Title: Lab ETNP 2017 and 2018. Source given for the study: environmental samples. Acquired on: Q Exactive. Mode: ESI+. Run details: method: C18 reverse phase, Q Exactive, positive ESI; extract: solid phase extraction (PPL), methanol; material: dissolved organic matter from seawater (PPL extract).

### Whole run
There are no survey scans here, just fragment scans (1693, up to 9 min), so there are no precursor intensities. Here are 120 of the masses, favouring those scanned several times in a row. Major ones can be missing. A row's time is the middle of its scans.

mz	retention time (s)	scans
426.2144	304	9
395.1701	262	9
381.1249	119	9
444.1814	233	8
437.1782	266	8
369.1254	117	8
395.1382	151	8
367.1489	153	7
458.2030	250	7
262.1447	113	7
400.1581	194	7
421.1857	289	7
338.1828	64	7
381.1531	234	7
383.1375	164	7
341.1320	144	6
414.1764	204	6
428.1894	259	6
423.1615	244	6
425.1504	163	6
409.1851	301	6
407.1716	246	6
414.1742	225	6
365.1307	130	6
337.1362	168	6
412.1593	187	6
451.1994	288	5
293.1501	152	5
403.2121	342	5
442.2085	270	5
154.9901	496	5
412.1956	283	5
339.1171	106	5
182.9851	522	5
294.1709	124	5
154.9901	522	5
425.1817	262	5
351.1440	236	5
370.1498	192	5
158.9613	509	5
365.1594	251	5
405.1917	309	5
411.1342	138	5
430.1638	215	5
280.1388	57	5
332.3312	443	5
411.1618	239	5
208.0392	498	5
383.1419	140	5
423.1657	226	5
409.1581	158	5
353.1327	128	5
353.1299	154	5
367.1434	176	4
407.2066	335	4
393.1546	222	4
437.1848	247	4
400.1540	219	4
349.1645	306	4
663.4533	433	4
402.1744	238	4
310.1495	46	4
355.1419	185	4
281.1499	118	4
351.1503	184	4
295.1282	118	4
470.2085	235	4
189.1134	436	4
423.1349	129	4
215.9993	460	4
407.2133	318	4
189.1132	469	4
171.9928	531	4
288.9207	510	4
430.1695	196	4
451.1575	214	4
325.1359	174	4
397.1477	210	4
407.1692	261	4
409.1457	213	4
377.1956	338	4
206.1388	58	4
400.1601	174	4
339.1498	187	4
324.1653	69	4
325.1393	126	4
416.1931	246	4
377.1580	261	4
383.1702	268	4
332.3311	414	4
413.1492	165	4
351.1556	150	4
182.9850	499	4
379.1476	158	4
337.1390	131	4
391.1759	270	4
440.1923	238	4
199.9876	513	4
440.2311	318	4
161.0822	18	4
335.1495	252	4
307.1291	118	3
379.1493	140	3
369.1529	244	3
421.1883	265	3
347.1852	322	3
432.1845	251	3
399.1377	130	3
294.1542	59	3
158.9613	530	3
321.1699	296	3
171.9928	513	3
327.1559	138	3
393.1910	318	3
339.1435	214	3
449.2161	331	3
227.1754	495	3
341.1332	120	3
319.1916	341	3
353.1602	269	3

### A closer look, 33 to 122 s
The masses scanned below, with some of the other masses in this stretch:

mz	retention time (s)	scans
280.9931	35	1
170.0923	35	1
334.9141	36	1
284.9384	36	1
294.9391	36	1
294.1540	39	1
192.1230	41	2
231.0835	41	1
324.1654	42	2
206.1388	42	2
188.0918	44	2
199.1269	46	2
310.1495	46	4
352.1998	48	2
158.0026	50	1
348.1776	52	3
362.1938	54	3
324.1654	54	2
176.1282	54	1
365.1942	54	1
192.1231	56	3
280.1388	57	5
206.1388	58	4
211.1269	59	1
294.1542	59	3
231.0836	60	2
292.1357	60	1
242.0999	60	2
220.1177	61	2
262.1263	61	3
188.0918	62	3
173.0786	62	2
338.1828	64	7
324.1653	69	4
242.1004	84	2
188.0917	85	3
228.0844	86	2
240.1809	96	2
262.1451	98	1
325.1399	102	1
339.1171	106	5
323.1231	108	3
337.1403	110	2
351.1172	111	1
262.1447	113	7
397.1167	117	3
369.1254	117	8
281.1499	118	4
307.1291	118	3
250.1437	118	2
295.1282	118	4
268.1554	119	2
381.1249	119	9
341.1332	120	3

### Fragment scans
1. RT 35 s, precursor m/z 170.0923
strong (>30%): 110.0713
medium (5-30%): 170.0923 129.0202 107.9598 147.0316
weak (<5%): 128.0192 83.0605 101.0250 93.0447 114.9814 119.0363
Ion formula probably C7H12N3O2+. The call may need more than this one scan. (p = 0.57).
Structure candidates for C7H11N3O2 [M+H]+, most likely first: Histidine methyl ester, COC(=O)C(N)Cc1c[nH]cn1 0.16 | not listed 0.84
Peak formulas, by exact mass: 170.0923 precursor | 110.0713 C5H8N3+ (C2H4O2 lost)

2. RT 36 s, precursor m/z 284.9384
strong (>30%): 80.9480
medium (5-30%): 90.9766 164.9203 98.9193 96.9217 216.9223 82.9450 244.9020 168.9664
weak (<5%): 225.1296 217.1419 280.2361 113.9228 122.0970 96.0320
Reads as inorganic or metal-containing ion. (p = 0.80)

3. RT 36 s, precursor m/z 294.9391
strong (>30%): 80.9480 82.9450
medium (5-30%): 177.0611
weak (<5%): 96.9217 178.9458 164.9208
Reads as salt cluster ion. (p = 0.80)

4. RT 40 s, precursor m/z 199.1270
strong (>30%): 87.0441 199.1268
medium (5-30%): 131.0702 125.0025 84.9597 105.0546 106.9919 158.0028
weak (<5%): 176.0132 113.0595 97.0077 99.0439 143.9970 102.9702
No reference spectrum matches. Formula: undetermined.

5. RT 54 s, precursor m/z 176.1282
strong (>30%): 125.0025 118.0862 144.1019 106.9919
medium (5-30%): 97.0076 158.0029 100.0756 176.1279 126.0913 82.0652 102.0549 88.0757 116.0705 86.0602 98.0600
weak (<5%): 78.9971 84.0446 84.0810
Ion formula C8H18NO3+; adduct and structure open. A better scan would help confirm this. (p = 0.97).
Peak formulas, by exact mass: 176.1279 precursor | 144.1019 C7H14NO2+ (CH4O lost) | 126.0913 C7H12NO+ | 118.0862 C5H12NO2+ (C3H6O lost) | 116.0705 C5H10NO2+ (C3H8O lost) | 102.0549 C4H8NO2+ (C4H10O lost) | 100.0756 C5H10NO+ (C3H8O2 lost) | 98.0600 C5H8NO+ | 88.0757 C4H10NO+ (C4H8O2 lost) | 86.0602 C4H8NO+ (C4H10O2 lost) | 82.0652 C5H8N+

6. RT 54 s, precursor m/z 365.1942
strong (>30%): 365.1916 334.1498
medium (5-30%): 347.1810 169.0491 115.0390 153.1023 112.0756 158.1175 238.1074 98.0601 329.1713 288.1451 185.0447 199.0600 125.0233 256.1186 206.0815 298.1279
Ion formula probably C15H29N2O8+. (p = 0.64).
Peak formulas, by exact mass: 365.1916 precursor | 347.1810 C15H27N2O7+ (H2O lost) | 334.1498 C14H24NO8+ (CH5N lost) | 329.1713 C15H25N2O6+ (2 H2O lost) | 298.1279 C14H20NO6+ | 288.1451 C13H22NO6+ (C2H7NO2 lost) | 256.1186 C12H18NO5+ | 238.1074 C12H16NO4+ | 199.0600 C9H11O5+ | 185.0447 C8H9O5+ | 169.0491 C8H9O4+ | 158.1175 C8H16NO2+ | 153.1023 C8H13N2O+ | 125.0233 C6H5O3+ | 115.0390 C5H7O3+ | 112.0756 C6H10NO+ | 98.0601 C5H8NO+

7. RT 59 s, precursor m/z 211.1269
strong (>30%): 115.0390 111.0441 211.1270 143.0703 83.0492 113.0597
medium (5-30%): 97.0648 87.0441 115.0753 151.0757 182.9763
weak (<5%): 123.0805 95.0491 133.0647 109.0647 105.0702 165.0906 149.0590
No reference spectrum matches. Formula: undetermined.

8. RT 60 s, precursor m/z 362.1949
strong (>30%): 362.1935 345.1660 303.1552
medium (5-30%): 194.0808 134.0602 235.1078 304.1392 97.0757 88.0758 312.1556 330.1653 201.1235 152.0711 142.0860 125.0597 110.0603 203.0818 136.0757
Ion C15H28N3O7+, likely [M+H]+ of C15H27N3O7; structure open. (p = 0.78).
Peak formulas, by exact mass: 362.1935 precursor | 345.1660 C15H25N2O7+ (NH3 lost) | 330.1653 C14H24N3O6+ (CH4O lost) | 312.1556 C14H22N3O5+ | 304.1392 C13H22NO7+ (C2H6N2 lost) | 303.1552 C13H23N2O6+ (C2H5NO lost) | 235.1078 C12H15N2O3+ | 201.1235 C9H17N2O3+ (C6H11NO4 lost) | 194.0808 C10H12NO3+ | 152.0711 C8H10NO2+ | 142.0860 C7H12NO2+ | 136.0757 C8H10NO+ | 134.0602 C8H8NO+ | 125.0597 C7H9O2+ | 110.0603 C6H8NO+ | 97.0757 C5H9N2+ | 88.0758 C4H10NO+

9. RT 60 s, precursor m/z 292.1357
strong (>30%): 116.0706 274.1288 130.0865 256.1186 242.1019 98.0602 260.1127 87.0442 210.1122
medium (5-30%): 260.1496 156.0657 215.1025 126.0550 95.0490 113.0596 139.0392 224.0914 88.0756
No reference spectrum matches. Formula: undetermined. By mass alone: 130.0865 C6H12NO2+, 126.0550 C6H8NO2+, 116.0706 C5H10NO2+, 98.0602 C5H8NO+, 88.0756 C4H10NO+, 87.0442 C4H7O2+.

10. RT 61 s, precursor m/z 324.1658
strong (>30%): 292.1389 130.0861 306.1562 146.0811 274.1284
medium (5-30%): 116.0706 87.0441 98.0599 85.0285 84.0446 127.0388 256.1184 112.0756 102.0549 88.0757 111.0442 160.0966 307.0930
Ion formula C13H26NO8+; adduct and structure open. (p = 1.00).
Peak formulas, by exact mass: 306.1562 C13H24NO7+ (H2O lost) | 292.1389 C12H22NO7+ (CH4O lost) | 274.1284 C12H20NO6+ | 256.1184 C12H18NO5+ | 160.0966 C7H14NO3+ (C6H12O5 lost) | 146.0811 C6H12NO3+ (C7H14O5 lost) | 130.0861 C6H12NO2+ (C7H14O6 lost) | 127.0388 C6H7O3+ | 116.0706 C5H10NO2+ | 112.0756 C6H10NO+ | 111.0442 C6H7O2+ | 102.0549 C4H8NO2+ | 98.0599 C5H8NO+ | 88.0757 C4H10NO+ | 87.0441 C4H7O2+ | 85.0285 C4H5O2+ | 84.0446 C4H6NO+

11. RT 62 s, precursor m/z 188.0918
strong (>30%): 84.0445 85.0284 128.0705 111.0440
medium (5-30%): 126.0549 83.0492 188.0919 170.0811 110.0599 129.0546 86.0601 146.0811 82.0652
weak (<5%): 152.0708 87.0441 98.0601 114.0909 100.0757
Ion formula C8H14NO4+; adduct and structure open. May be an in-source fragment. (p = 1.00).
Peak formulas, by exact mass: 188.0919 precursor | 170.0811 C8H12NO3+ (H2O lost) | 152.0708 C8H10NO2+ (2 H2O lost) | 146.0811 C6H12NO3+ (C2H2O lost) | 129.0546 C6H9O3+ (C2H5NO lost) | 128.0705 C6H10NO2+ (C2H4O2 lost) | 126.0549 C6H8NO2+ (C2H6O2 lost) | 111.0440 C6H7O2+ (C2H7NO2 lost) | 110.0599 C6H8NO+ (C2H6O3 lost) | 98.0601 C5H8NO+ (C3H6O3 lost) | 87.0441 C4H7O2+ (C4H7NO2 lost) | 86.0601 C4H8NO+ (C4H6O3 lost) | 85.0284 C4H5O2+ (C4H9NO2 lost) | 84.0445 C4H6NO+ (C4H8O3 lost) | 83.0492 C5H7O+ (C3H7NO3 lost) | 82.0652 C5H8N+ (C3H6O4 lost)

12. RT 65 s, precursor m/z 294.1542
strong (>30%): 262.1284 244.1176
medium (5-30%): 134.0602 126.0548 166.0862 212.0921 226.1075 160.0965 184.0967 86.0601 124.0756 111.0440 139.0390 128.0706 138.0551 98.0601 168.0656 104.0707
Ion C12H24NO7+, likely [M+H]+ of C12H23NO7; structure open. (p = 0.95). Likely class: Organooxygen compounds.
Peak formulas, by exact mass: 262.1284 C11H20NO6+ (CH4O lost) | 244.1176 C11H18NO5+ | 226.1075 C11H16NO4+ | 212.0921 C10H14NO4+ | 184.0967 C9H14NO3+ | 166.0862 C9H12NO2+ | 160.0965 C7H14NO3+ (C5H10O4 lost) | 139.0390 C7H7O3+ | 138.0551 C7H8NO2+ | 134.0602 C8H8NO+ | 128.0706 C6H10NO2+ (C6H14O5 lost) | 126.0548 C6H8NO2+ | 124.0756 C7H10NO+ | 111.0440 C6H7O2+ | 104.0707 C4H10NO2+ (C8H14O5 lost) | 98.0601 C5H8NO+ (C7H16O6 lost) | 86.0601 C4H8NO+

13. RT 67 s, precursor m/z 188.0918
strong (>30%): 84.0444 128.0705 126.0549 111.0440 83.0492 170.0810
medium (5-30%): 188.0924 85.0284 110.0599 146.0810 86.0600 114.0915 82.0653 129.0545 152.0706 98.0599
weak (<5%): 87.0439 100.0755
Ion formula C8H14NO4+; adduct and structure open. (p = 1.00). Likely class: Organooxygen compounds. May be an in-source fragment.
Peak formulas, by exact mass: 188.0924 precursor | 170.0810 C8H12NO3+ (H2O lost) | 152.0706 C8H10NO2+ (2 H2O lost) | 146.0810 C6H12NO3+ (C2H2O lost) | 129.0545 C6H9O3+ (C2H5NO lost) | 128.0705 C6H10NO2+ (C2H4O2 lost) | 126.0549 C6H8NO2+ (C2H6O2 lost) | 114.0915 C6H12NO+ (C2H2O3 lost) | 111.0440 C6H7O2+ (C2H7NO2 lost) | 110.0599 C6H8NO+ (C2H6O3 lost) | 100.0755 C5H10NO+ (C3H4O3 lost) | 98.0599 C5H8NO+ (C3H6O3 lost) | 87.0439 C4H7O2+ (C4H7NO2 lost) | 86.0600 C4H8NO+ (C4H6O3 lost) | 85.0284 C4H5O2+ (C4H9NO2 lost) | 84.0444 C4H6NO+ (C4H8O3 lost) | 83.0492 C5H7O+ (C3H7NO3 lost) | 82.0653 C5H8N+ (C3H6O4 lost)

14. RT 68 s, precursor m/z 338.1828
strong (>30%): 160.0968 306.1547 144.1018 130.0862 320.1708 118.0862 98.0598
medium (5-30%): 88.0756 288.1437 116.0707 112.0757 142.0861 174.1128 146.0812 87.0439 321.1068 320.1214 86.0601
Ion C14H28NO8+, likely [M+H]+ of C14H27NO8; structure open. (p = 0.95).
Peak formulas, by exact mass: 320.1708 C14H26NO7+ (H2O lost) | 306.1547 C13H24NO7+ (CH4O lost) | 288.1437 C13H22NO6+ | 174.1128 C8H16NO3+ (C6H12O5 lost) | 160.0968 C7H14NO3+ (C7H14O5 lost) | 146.0812 C6H12NO3+ (C8H16O5 lost) | 144.1018 C7H14NO2+ (C7H14O6 lost) | 142.0861 C7H12NO2+ (C7H16O6 lost) | 130.0862 C6H12NO2+ | 118.0862 C5H12NO2+ | 116.0707 C5H10NO2+ | 112.0757 C6H10NO+ | 98.0598 C5H8NO+ | 88.0756 C4H10NO+ | 87.0439 C4H7O2+ | 86.0601 C4H8NO+

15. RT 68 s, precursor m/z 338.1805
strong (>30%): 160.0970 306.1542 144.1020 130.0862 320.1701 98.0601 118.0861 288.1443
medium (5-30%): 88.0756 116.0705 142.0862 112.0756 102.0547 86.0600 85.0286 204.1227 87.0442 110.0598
Ion formula C14H28NO8+; adduct and structure open. (p = 1.00). Likely class: Organooxygen compounds.
Peak formulas, by exact mass: 320.1701 C14H26NO7+ (H2O lost) | 306.1542 C13H24NO7+ (CH4O lost) | 288.1443 C13H22NO6+ | 204.1227 C9H18NO4+ (C5H10O4 lost) | 160.0970 C7H14NO3+ (C7H14O5 lost) | 144.1020 C7H14NO2+ (C7H14O6 lost) | 142.0862 C7H12NO2+ (C7H16O6 lost) | 130.0862 C6H12NO2+ | 118.0861 C5H12NO2+ | 116.0705 C5H10NO2+ | 112.0756 C6H10NO+ | 110.0598 C6H8NO+ | 102.0547 C4H8NO2+ | 98.0601 C5H8NO+ | 88.0756 C4H10NO+ | 87.0442 C4H7O2+ | 86.0600 C4H8NO+ | 85.0286 C4H5O2+

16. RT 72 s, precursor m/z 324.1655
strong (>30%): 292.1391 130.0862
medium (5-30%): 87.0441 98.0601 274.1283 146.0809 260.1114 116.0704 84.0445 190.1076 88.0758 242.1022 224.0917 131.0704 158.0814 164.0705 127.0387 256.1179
Ion C13H26NO8+, likely [M+H]+ of C13H25NO8; structure open. (p = 0.98).
Peak formulas, by exact mass: 292.1391 C12H22NO7+ (CH4O lost) | 274.1283 C12H20NO6+ | 256.1179 C12H18NO5+ | 242.1022 C11H16NO5+ | 224.0917 C11H14NO4+ | 190.1076 C8H16NO4+ (C5H10O4 lost) | 164.0705 C9H10NO2+ | 158.0814 C7H12NO3+ (C6H14O5 lost) | 146.0809 C6H12NO3+ (C7H14O5 lost) | 131.0704 C6H11O3+ (C7H15NO5 lost) | 130.0862 C6H12NO2+ (C7H14O6 lost) | 127.0387 C6H7O3+ | 116.0704 C5H10NO2+ | 98.0601 C5H8NO+ | 88.0758 C4H10NO+ | 87.0441 C4H7O2+ | 84.0445 C4H6NO+

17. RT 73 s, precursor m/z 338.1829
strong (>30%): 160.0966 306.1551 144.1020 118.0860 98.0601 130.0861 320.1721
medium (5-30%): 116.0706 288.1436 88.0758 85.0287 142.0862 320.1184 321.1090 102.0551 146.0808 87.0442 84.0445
Ion C14H28NO8+, likely [M+H]+ of C14H27NO8; structure open. (p = 0.96).
Peak formulas, by exact mass: 320.1721 C14H26NO7+ (H2O lost) | 306.1551 C13H24NO7+ (CH4O lost) | 288.1436 C13H22NO6+ | 160.0966 C7H14NO3+ (C7H14O5 lost) | 146.0808 C6H12NO3+ (C8H16O5 lost) | 144.1020 C7H14NO2+ (C7H14O6 lost) | 142.0862 C7H12NO2+ (C7H16O6 lost) | 130.0861 C6H12NO2+ | 118.0860 C5H12NO2+ | 116.0706 C5H10NO2+ | 102.0551 C4H8NO2+ | 98.0601 C5H8NO+ | 88.0758 C4H10NO+ | 87.0442 C4H7O2+ | 85.0287 C4H5O2+ | 84.0445 C4H6NO+

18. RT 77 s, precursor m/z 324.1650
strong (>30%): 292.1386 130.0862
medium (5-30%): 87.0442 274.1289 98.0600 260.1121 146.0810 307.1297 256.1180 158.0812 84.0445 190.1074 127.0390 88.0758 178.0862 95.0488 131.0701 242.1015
Ion C13H26NO8+, likely [M+H]+ of C13H25NO8; structure open. (p = 0.97). Likely class: Organooxygen compounds.
Peak formulas, by exact mass: 292.1386 C12H22NO7+ (CH4O lost) | 274.1289 C12H20NO6+ | 260.1121 C11H18NO6+ | 256.1180 C12H18NO5+ | 242.1015 C11H16NO5+ | 190.1074 C8H16NO4+ (C5H10O4 lost) | 178.0862 C10H12NO2+ | 158.0812 C7H12NO3+ (C6H14O5 lost) | 146.0810 C6H12NO3+ (C7H14O5 lost) | 131.0701 C6H11O3+ (C7H15NO5 lost) | 130.0862 C6H12NO2+ (C7H14O6 lost) | 127.0390 C6H7O3+ | 98.0600 C5H8NO+ | 95.0488 C6H7O+ | 88.0758 C4H10NO+ | 87.0442 C4H7O2+ | 84.0445 C4H6NO+

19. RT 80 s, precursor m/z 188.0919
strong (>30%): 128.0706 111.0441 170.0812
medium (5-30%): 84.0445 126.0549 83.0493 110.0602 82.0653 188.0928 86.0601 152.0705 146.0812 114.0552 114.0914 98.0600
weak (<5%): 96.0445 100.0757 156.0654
Ion formula C8H14NO4+; adduct and structure open. (p = 1.00). Likely class: Organooxygen compounds. May be an in-source fragment.
Peak formulas, by exact mass: 188.0928 precursor | 170.0812 C8H12NO3+ (H2O lost) | 152.0705 C8H10NO2+ (2 H2O lost) | 146.0812 C6H12NO3+ (C2H2O lost) | 128.0706 C6H10NO2+ (C2H4O2 lost) | 126.0549 C6H8NO2+ (C2H6O2 lost) | 114.0914 C6H12NO+ (C2H2O3 lost) | 114.0552 C5H8NO2+ (C3H6O2 lost) | 111.0441 C6H7O2+ (C2H7NO2 lost) | 110.0602 C6H8NO+ (C2H6O3 lost) | 98.0600 C5H8NO+ (C3H6O3 lost) | 96.0445 C5H6NO+ (C3H8O3 lost) | 86.0601 C4H8NO+ (C4H6O3 lost) | 84.0445 C4H6NO+ (C4H8O3 lost) | 83.0493 C5H7O+ (C3H7NO3 lost) | 82.0653 C5H8N+ (C3H6O4 lost)

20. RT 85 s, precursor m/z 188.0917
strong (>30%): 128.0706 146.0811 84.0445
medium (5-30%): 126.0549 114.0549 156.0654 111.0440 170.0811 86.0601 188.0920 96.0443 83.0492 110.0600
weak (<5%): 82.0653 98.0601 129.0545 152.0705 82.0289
Ion formula C8H14NO4+; adduct and structure open. May be an in-source fragment. (p = 1.00).
Peak formulas, by exact mass: 188.0920 precursor | 170.0811 C8H12NO3+ (H2O lost) | 156.0654 C7H10NO3+ (CH4O lost) | 146.0811 C6H12NO3+ (C2H2O lost) | 128.0706 C6H10NO2+ (C2H4O2 lost) | 126.0549 C6H8NO2+ (C2H6O2 lost) | 114.0549 C5H8NO2+ (C3H6O2 lost) | 111.0440 C6H7O2+ (C2H7NO2 lost) | 110.0600 C6H8NO+ (C2H6O3 lost) | 96.0443 C5H6NO+ (C3H8O3 lost) | 86.0601 C4H8NO+ (C4H6O3 lost) | 84.0445 C4H6NO+ (C4H8O3 lost) | 83.0492 C5H7O+ (C3H7NO3 lost)

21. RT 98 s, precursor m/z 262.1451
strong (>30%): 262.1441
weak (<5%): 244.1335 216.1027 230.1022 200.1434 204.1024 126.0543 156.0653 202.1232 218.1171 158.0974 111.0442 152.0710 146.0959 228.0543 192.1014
Ion formula C15H20NO3+; adduct and structure open. (p = 1.00).
Peak formulas, by exact mass: 262.1441 precursor | 244.1335 C15H18NO2+ (H2O lost) | 218.1171 C13H16NO2+ (C2H4O lost) | 216.1027 C13H14NO2+ (C2H6O lost) | 204.1024 C12H14NO2+ (C3H6O lost) | 202.1232 C13H16NO+ (C2H4O2 lost) | 200.1434 C14H18N+ (CH2O3 lost) | 192.1014 C11H14NO2+ (C4H6O lost) | 158.0974 C11H12N+ (C4H8O3 lost) | 156.0653 C7H10NO3+ (C8H10 lost) | 152.0710 C8H10NO2+ (C7H10O lost) | 146.0959 C10H12N+ (C5H8O3 lost) | 126.0543 C6H8NO2+ (C9H12O lost) | 111.0442 C6H7O2+ (C9H13NO lost)

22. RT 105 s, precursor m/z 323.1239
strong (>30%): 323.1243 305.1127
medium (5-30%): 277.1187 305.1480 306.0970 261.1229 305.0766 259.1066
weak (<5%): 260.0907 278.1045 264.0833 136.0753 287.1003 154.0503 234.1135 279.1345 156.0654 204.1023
Ion formula C15H19N2O6+; adduct and structure open. (p = 0.99).
Peak formulas, by exact mass: 323.1243 precursor | 306.0970 C15H16NO6+ (NH3 lost) | 305.1127 C15H17N2O5+ (H2O lost) | 279.1345 C14H19N2O4+ (CO2 lost) | 277.1187 C14H17N2O4+ (CH2O2 lost) | 261.1229 C14H17N2O3+ (CH2O3 lost) | 260.0907 C14H14NO4+ (CH5NO2 lost) | 259.1066 C14H15N2O3+ (CH2O2 + H2O lost) | 234.1135 C13H16NO3+ (C2H3NO3 lost) | 204.1023 C12H14NO2+ (C3H5NO4 lost) | 156.0654 C7H10NO3+ (C8H9NO3 lost) | 154.0503 C7H8NO3+ (C8H11NO3 lost) | 136.0753 C8H10NO+ (C7H9NO5 lost)

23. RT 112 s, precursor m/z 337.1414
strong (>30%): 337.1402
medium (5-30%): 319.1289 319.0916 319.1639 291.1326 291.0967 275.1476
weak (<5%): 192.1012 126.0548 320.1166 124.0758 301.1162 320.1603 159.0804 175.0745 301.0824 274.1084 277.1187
Ion formula probably C16H21N2O6+. A better scan would help confirm this. (p = 0.89).
Peak formulas, by exact mass: 337.1402 precursor | 319.1289 C16H19N2O5+ (H2O lost) | 291.1326 C15H19N2O4+ (CH2O2 lost) | 291.0967 C14H15N2O5+ (C2H6O lost) | 277.1187 C14H17N2O4+ (C2H4O2 lost) | 274.1084 C15H16NO4+ (CH5NO2 lost) | 192.1012 C11H14NO2+ (C5H7NO4 lost) | 175.0745 C11H11O2+ (C5H10N2O4 lost) | 159.0804 C11H11O+ (C5H10N2O5 lost) | 126.0548 C6H8NO2+ | 124.0758 C7H10NO+

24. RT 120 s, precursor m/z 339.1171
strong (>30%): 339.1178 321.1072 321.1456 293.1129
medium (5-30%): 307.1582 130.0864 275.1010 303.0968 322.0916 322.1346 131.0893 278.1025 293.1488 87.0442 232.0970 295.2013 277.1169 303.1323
Ion formula probably C15H19N2O7+. (p = 0.65).
Peak formulas, by exact mass: 339.1178 precursor | 322.0916 C15H16NO7+ (NH3 lost) | 321.1072 C15H17N2O6+ (H2O lost) | 303.0968 C15H15N2O5+ (2 H2O lost) | 293.1129 C14H17N2O5+ (CH2O2 lost) | 278.1025 C14H16NO5+ (CH3NO2 lost) | 277.1169 C14H17N2O4+ (CH2O3 lost) | 275.1010 C11H17NO7+• | 232.0970 C13H14NO3+ (C2H5NO4 lost) | 130.0864 C6H12NO2+ | 87.0442 C4H7O2+

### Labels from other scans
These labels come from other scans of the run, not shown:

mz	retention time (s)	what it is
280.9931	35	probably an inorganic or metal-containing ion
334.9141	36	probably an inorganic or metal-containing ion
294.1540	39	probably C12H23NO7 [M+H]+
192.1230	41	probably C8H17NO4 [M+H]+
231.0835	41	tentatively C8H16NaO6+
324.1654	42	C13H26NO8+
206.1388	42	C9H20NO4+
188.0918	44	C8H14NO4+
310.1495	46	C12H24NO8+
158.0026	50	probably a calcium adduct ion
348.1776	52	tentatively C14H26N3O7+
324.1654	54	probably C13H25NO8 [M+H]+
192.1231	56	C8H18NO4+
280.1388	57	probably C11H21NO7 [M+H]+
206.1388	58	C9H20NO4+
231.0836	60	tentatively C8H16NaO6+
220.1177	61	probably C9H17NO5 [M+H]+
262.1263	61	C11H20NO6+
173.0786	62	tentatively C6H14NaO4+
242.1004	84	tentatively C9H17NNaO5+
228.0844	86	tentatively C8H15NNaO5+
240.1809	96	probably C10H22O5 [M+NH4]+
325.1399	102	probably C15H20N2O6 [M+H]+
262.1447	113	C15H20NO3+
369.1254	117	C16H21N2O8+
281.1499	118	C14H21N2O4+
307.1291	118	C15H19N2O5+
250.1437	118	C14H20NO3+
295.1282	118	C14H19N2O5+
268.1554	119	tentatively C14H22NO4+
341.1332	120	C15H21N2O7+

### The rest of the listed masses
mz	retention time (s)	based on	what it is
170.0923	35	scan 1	tentatively C7H12N3O2+
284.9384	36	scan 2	probably an inorganic or metal-containing ion
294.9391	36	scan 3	probably a salt cluster ion
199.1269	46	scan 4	unknown
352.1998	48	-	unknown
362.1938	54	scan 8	probably C15H27N3O7 [M+H]+
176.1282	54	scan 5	probably C8H18NO3+
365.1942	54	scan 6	tentatively C15H29N2O8+
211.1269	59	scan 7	unknown
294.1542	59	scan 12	probably C12H23NO7 [M+H]+
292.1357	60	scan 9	unknown
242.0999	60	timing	probably [M+Na]+ of the molecule that gives 220.1177 (C9H17NO5)
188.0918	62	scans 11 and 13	C8H14NO4+
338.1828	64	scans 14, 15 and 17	probably C14H27NO8 [M+H]+
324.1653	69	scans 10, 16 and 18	probably C13H25NO8 [M+H]+
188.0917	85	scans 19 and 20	C8H14NO4+
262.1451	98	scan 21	C15H20NO3+
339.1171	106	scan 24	tentatively C15H19N2O7+
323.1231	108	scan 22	C15H19N2O6+
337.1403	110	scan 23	tentatively C16H21N2O6+
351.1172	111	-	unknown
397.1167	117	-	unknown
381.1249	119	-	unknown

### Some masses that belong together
- At 61 s, 2 masses probably come from one molecule, C9H17NO5: 220.1177 [M+H]+ and 242.0999 [M+Na]+.